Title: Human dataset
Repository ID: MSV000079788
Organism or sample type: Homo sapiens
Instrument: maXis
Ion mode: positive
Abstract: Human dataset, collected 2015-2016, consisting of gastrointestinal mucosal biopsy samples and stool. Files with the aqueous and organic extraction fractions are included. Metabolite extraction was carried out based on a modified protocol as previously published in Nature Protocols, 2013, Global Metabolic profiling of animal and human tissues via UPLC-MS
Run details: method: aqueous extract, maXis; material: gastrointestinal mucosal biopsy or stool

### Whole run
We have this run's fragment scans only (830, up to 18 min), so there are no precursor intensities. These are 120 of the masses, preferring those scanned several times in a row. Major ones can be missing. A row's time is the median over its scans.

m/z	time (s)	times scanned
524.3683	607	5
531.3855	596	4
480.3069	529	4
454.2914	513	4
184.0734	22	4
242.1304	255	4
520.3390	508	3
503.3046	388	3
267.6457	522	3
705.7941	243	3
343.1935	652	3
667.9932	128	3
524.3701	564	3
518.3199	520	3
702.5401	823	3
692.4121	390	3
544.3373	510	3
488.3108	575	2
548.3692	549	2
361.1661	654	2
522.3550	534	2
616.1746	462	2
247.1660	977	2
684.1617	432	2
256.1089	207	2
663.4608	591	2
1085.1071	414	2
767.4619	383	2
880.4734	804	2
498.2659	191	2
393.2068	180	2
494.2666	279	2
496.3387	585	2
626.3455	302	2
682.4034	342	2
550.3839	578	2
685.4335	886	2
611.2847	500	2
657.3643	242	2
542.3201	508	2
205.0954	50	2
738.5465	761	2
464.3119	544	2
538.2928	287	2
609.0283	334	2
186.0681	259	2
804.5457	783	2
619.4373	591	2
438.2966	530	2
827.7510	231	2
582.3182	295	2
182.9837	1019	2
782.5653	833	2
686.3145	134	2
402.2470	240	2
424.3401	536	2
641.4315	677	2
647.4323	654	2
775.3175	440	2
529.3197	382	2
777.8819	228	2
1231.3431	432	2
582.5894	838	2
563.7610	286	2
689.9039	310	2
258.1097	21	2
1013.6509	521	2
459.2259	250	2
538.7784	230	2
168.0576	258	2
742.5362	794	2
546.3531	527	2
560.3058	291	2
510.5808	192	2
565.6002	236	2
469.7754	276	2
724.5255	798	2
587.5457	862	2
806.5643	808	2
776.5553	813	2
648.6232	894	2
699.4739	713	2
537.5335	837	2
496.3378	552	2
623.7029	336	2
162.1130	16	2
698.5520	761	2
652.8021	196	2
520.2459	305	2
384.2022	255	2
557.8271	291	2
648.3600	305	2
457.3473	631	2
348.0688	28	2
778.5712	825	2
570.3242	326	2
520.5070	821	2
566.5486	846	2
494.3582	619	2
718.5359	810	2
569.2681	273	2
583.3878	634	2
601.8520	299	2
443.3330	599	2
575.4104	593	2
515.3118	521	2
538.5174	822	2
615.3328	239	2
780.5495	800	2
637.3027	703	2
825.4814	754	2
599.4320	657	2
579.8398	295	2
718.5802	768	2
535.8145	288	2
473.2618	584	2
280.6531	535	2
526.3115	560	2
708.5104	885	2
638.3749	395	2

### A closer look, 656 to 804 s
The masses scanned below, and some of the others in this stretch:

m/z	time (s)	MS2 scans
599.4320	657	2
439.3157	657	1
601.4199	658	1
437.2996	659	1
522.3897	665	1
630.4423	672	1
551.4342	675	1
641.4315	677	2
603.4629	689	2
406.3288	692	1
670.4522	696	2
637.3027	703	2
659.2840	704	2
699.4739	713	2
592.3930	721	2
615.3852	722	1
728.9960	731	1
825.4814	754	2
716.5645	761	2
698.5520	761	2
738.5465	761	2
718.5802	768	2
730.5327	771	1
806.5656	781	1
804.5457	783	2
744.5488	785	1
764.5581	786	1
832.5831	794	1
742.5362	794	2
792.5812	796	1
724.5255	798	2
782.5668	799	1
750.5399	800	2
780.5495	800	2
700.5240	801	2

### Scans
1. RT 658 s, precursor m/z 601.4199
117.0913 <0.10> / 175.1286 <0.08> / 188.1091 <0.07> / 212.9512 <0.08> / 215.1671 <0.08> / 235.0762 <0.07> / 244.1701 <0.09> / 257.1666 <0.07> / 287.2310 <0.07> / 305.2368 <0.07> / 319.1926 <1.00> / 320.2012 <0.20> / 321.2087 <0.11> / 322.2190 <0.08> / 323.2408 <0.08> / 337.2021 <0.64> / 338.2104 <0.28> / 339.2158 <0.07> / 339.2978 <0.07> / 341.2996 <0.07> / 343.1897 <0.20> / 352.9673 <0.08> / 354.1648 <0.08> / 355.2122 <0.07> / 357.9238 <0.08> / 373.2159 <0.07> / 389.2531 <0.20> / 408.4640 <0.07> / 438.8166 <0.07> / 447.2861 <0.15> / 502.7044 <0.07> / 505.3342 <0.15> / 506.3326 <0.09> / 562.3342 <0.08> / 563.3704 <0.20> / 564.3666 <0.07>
Formula candidates: C35H57N2O6+, score 0.08. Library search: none.

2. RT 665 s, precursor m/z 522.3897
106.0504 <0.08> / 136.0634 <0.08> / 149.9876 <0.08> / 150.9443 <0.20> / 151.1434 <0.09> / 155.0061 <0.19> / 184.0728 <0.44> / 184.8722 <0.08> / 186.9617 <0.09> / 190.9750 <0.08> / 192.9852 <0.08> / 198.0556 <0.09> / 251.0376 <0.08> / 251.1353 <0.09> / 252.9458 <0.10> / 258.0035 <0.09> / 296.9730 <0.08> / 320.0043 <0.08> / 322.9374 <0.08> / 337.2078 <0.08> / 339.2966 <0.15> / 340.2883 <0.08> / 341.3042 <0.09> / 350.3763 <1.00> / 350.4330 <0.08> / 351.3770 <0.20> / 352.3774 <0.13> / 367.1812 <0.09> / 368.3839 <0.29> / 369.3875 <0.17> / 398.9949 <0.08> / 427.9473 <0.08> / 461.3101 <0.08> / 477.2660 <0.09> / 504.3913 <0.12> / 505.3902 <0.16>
The ion is C27H57NO6P+. Estimated probability 0.90.
Peak formulas, by exact mass: m/z 350.3763 C24H48N+; m/z 341.3042 C21H41O3+; m/z 184.0728 C5H15NO4P+; m/z 106.0504 C3H8NO3+

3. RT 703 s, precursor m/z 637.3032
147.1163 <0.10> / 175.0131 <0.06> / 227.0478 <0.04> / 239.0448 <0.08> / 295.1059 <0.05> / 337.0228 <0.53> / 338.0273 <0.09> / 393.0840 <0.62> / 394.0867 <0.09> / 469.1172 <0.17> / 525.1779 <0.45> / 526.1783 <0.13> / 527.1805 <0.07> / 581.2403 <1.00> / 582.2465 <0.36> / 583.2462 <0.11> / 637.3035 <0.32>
Tentative composition C33H51O8P2+. Estimated probability 0.58.
Peak formulas, by exact mass: m/z 637.3035 C33H51O8P2+ (precursor); m/z 581.2403 C29H43O8P2+ loss of C4H8; m/z 525.1779 C25H35O8P2+; m/z 469.1172 C21H27O8P2+; m/z 393.0840 C15H23O8P2+; m/z 295.1059 C8H25O7P2+; m/z 147.1163 C11H15+
Possible structures for C33H50O8P2 [M+H]+ (probability): CC(C)(C)c1ccc(OP2(=O)OCC3(CO2)COP(=O)(Oc2ccc(C(C)(C)C)cc2C(C)(C)C)OC3)c(C(C)(C)C)c1: 47%; none of these: 53%

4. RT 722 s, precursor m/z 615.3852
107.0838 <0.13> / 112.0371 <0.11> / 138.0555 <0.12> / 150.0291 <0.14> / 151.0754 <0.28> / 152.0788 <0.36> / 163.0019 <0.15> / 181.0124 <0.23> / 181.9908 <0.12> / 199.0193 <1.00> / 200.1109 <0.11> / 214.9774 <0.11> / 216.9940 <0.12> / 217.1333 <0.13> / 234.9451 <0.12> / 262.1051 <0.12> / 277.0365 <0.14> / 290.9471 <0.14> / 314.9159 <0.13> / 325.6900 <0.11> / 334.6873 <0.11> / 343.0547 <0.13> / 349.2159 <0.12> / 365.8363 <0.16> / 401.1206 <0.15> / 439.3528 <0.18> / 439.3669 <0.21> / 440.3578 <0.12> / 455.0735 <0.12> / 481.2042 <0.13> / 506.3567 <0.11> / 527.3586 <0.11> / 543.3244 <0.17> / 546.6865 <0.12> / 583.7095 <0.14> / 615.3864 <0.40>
Tentative composition C34H56NaO8+.

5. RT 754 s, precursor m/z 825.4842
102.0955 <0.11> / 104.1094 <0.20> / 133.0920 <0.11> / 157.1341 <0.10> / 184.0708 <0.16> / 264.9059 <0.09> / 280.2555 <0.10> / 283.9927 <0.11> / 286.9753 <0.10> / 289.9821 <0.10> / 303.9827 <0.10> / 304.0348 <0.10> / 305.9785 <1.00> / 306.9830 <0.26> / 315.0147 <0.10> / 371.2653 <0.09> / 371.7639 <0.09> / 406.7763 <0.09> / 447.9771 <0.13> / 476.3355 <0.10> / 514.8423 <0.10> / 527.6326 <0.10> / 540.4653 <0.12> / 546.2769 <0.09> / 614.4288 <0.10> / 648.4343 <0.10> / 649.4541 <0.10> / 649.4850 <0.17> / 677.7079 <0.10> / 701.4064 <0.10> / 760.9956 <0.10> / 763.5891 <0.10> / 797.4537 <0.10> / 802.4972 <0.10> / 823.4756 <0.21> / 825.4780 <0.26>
Tentative composition C46H75KO8P+. Another ion of the same compound would help confirm this.

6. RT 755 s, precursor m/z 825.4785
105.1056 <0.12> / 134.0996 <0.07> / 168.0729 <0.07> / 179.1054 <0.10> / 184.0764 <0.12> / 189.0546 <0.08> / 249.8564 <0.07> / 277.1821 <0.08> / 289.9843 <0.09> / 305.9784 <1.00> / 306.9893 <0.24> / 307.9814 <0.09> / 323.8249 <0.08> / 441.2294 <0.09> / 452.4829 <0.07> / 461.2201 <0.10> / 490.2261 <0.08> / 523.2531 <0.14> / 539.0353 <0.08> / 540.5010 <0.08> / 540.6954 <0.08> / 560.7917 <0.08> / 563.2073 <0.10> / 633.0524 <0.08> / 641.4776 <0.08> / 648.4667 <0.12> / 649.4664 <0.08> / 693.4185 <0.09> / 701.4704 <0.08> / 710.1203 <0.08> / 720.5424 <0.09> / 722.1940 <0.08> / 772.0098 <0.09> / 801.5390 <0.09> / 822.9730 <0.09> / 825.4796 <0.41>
Tentative composition C46H75KO8P+. Another ion of the same compound would help confirm this.

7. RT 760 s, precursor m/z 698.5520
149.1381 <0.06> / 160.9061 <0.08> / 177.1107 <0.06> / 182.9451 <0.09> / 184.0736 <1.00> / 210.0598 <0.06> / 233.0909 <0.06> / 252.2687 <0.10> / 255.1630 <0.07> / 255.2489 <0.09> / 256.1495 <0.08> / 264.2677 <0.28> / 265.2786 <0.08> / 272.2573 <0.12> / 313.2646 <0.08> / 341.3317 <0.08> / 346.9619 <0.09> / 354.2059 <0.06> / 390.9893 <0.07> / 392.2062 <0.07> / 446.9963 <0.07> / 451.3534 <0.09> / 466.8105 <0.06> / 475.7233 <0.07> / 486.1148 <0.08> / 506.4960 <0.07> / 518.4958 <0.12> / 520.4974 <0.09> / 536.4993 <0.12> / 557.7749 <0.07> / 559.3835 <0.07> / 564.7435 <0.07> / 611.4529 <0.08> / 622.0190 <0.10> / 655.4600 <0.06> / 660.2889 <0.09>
Precursor loses C6H10O5 to 536.4993. Fragments with one fitting formula: 149.1381 C5H17N4O+. Formula: undetermined. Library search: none.

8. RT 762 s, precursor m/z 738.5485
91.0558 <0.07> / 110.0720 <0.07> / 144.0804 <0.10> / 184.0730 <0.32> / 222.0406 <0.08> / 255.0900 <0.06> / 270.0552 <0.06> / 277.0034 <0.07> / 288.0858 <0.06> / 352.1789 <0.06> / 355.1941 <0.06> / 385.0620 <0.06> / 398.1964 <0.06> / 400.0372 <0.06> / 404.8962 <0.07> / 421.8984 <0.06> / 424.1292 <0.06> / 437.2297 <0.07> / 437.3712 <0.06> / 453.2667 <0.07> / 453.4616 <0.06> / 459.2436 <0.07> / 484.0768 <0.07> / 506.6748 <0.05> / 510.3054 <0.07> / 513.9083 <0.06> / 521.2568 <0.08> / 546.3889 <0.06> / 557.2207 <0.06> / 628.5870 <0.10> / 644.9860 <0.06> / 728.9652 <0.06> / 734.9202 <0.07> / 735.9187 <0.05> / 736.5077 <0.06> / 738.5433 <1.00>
Tentative composition C42H77NO7P+. A better scan would help confirm this.

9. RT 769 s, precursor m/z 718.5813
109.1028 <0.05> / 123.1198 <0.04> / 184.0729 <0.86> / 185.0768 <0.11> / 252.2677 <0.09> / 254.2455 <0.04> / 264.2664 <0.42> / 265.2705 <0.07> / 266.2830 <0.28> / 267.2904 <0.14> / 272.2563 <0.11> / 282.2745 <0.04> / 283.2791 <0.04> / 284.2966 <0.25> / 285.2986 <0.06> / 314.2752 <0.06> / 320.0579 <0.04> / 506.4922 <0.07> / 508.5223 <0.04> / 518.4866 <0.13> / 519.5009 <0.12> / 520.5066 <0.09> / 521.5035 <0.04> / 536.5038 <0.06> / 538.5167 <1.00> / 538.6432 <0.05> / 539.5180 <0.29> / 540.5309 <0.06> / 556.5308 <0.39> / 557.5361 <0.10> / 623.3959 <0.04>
Precursor loses C6H10O5 to 556.5308, C6H12O6 to 538.5167. Formula: undetermined. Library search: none.

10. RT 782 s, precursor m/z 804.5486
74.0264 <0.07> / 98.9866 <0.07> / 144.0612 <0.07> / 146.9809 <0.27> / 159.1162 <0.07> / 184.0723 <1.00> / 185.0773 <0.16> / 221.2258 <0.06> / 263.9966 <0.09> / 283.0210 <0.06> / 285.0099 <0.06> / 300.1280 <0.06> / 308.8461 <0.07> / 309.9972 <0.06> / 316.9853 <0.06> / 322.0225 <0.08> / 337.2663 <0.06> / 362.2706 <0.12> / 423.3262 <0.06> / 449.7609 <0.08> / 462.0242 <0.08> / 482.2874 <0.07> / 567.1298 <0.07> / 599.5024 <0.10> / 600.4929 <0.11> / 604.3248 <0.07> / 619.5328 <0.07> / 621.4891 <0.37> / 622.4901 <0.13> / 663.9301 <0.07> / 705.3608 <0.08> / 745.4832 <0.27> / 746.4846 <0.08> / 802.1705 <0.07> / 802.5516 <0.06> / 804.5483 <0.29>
A weak lead: PC 38:7, C46H78NO8P, [M+H]+. Estimated probability 0.59.
Peak formulas, by exact mass: m/z 804.5483 C46H79NO8P+ (precursor); m/z 745.4832 C43H70O8P+ loss of C3H9N; m/z 621.4891 C41H65O4+; m/z 599.5024 C39H67O4+; m/z 423.3262 C29H43O2+; m/z 362.2706 C22H36NO3+; m/z 221.2258 C16H29+; m/z 184.0723 C5H15NO4P+; m/z 159.1162 C12H15+

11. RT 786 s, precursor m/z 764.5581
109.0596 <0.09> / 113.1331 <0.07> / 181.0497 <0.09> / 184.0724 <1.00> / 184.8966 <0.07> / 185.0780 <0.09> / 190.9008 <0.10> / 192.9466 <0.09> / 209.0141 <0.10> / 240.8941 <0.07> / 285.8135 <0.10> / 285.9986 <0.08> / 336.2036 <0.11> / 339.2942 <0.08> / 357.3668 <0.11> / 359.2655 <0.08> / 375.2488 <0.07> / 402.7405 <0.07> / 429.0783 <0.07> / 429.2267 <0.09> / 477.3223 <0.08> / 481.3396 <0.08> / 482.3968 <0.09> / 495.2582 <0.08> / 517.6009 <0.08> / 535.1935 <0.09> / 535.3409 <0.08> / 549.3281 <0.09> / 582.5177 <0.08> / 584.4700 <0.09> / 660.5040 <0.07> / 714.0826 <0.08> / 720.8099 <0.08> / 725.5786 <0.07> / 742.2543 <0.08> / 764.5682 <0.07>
Lipid: PC O-36:6 (C44H78NO7P, [M+H]+). Sum composition; the individual chains are not resolved.
Peak formulas, by exact mass: m/z 660.5040 C40H71NO4P+; m/z 549.3281 C31H50O6P+; m/z 481.3396 C28H50O4P+; m/z 375.2488 C23H35O4+; m/z 184.0724 C5H15NO4P+; m/z 181.0497 C9H9O4+; m/z 113.1331 C8H17+

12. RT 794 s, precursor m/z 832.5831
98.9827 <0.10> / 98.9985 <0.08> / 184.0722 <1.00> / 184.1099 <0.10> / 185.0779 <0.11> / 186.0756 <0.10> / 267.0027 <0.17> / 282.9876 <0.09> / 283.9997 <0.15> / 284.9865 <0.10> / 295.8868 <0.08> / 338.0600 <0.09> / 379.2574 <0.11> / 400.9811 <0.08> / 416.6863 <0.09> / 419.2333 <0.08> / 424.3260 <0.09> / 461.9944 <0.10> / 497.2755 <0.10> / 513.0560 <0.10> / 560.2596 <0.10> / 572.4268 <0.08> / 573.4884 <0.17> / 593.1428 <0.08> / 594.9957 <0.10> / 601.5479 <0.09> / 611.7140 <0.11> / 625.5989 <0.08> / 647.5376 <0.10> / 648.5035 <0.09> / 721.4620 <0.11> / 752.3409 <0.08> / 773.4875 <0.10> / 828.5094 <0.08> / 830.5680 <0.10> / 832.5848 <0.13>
phosphatidylcholine; PC 40:7; C48H82NO8P; [M+H]+.
Peak formulas, by exact mass: m/z 832.5848 C48H83NO8P+ (precursor); m/z 573.4884 C37H65O4+; m/z 379.2574 C19H40O5P+; m/z 267.0027 C11H8O6P+; m/z 184.1099 C6H19NO3P+; m/z 184.0722 C5H15NO4P+; m/z 98.9827 H4O4P+

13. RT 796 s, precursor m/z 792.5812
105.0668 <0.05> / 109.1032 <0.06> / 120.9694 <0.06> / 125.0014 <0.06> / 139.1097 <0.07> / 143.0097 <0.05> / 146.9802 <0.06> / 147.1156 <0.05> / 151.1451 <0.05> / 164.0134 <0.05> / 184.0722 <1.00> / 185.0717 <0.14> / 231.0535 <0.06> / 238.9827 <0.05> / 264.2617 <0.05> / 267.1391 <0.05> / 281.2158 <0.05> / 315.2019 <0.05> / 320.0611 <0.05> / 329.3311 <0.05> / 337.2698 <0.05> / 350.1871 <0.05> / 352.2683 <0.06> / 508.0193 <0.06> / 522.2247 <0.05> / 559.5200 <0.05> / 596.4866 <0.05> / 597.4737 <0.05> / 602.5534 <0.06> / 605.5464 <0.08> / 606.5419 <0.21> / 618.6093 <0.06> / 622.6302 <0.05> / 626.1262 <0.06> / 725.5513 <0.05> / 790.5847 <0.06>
Tentative composition C46H83NO7P+. Another ion of the same compound would help confirm this. Estimated probability 0.55.
Peak formulas, by exact mass: m/z 725.5513 C42H78O7P+ loss of C4H5N; m/z 622.6302 C44H80N+; m/z 606.5419 C38H72NO4+; m/z 605.5464 C39H73O4+; m/z 267.1391 C18H19O2+; m/z 184.0722 C5H15NO4P+; m/z 147.1156 C11H15+; m/z 143.0097 C2H8O5P+; m/z 120.9694 C2H2O4P+

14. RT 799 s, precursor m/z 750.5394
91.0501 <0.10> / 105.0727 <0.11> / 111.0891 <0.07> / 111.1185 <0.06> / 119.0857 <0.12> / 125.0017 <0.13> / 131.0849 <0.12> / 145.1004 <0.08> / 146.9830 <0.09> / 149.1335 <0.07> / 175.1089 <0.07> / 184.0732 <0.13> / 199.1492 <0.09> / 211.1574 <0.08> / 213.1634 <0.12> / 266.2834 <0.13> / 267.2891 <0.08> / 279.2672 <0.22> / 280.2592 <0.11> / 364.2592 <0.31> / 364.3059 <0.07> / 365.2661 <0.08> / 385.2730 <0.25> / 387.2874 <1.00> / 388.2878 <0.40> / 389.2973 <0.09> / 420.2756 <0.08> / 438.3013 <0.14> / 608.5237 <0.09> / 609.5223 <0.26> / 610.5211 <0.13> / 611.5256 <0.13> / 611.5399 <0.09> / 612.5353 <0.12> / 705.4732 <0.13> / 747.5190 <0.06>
The ion is C43H77NO7P+. Estimated probability 0.98.
Peak formulas, by exact mass: m/z 612.5353 C40H70NO3+; m/z 611.5399 C41H71O3+; m/z 610.5211 C40H68NO3+; m/z 609.5223 C41H69O3+; m/z 387.2874 C25H39O3+; m/z 365.2661 C22H37O4+; m/z 364.2592 C18H39NO4P+; m/z 279.2672 C19H35O+; m/z 266.2834 C18H36N+; m/z 213.1634 C16H21+; m/z 199.1492 C15H19+; m/z 184.0732 C5H15NO4P+; m/z 146.9830 C4H4O4P+; m/z 145.1004 C11H13+; m/z 131.0849 C10H11+; m/z 119.0857 C9H11+

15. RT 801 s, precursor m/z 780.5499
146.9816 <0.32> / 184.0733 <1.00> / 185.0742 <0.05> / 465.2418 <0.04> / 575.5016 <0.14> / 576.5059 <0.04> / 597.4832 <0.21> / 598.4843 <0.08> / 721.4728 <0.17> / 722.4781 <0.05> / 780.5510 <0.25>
Tentative composition C42H80NNaO8P+. Estimated probability 0.62. Likely class: Glycerophospholipids.
Peak formulas, by exact mass: m/z 780.5510 C42H80NNaO8P+ (precursor); m/z 721.4728 C39H71NaO8P+ loss of C3H9N; m/z 146.9816 C2H5NaO4P+

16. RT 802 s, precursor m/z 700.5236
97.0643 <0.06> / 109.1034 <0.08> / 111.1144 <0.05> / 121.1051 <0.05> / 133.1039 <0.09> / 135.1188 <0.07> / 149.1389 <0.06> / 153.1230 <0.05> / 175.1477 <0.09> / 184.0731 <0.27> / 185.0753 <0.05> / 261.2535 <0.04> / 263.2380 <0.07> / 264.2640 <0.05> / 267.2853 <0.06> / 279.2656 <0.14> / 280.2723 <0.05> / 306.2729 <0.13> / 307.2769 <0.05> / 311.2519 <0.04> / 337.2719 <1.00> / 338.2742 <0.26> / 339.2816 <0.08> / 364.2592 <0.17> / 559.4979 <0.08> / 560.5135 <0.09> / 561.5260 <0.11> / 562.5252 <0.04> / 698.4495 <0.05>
The ion is C39H75NO7P+. Estimated probability 1.00.
Peak formulas, by exact mass: m/z 561.5260 C37H69O3+; m/z 560.5135 C33H71NO3P+; m/z 364.2592 C18H39NO4P+; m/z 337.2719 C21H37O3+; m/z 279.2656 C19H35O+; m/z 263.2380 C18H31O+; m/z 184.0731 C5H15NO4P+; m/z 175.1477 C13H19+; m/z 97.0643 C6H9O+

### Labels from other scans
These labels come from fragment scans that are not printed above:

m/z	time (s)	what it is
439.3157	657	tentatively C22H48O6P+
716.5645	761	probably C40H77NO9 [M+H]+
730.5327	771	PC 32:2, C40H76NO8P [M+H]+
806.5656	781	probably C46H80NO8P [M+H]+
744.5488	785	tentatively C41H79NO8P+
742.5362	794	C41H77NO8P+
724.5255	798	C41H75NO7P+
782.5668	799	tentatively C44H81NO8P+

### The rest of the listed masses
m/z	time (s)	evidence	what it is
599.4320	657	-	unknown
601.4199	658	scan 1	unknown
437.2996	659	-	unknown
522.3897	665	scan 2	C27H57NO6P+
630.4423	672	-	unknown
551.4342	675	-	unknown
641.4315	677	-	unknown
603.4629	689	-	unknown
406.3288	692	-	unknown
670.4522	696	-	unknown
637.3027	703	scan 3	tentatively C33H51O8P2+
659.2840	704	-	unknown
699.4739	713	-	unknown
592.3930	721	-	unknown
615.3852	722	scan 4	tentatively C34H56NaO8+
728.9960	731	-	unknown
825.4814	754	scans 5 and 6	tentatively C46H75KO8P+
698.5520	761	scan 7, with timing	probably [M+H-H2O]+ of the molecule that gives 716.5645 (C40H77NO9)
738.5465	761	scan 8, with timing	tentatively C42H77NO7P+, though it may just be [M+Na]+ of the molecule that gives 716.5645 (C40H77NO9)
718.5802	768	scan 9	unknown
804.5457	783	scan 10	tentatively PC 38:7, C46H78NO8P [M+H]+
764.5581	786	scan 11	PC O-36:6, C44H78NO7P [M+H]+
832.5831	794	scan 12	PC 40:7, C48H82NO8P [M+H]+
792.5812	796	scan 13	tentatively C46H83NO7P+
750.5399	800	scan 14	C43H77NO7P+
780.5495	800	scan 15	tentatively C42H80NNaO8P+
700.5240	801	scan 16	C39H75NO7P+

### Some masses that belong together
- At 761 s, 2 masses probably come from one molecule, C40H77NO9: 716.5645 [M+H]+ and 698.5520 [M+H-H2O]+.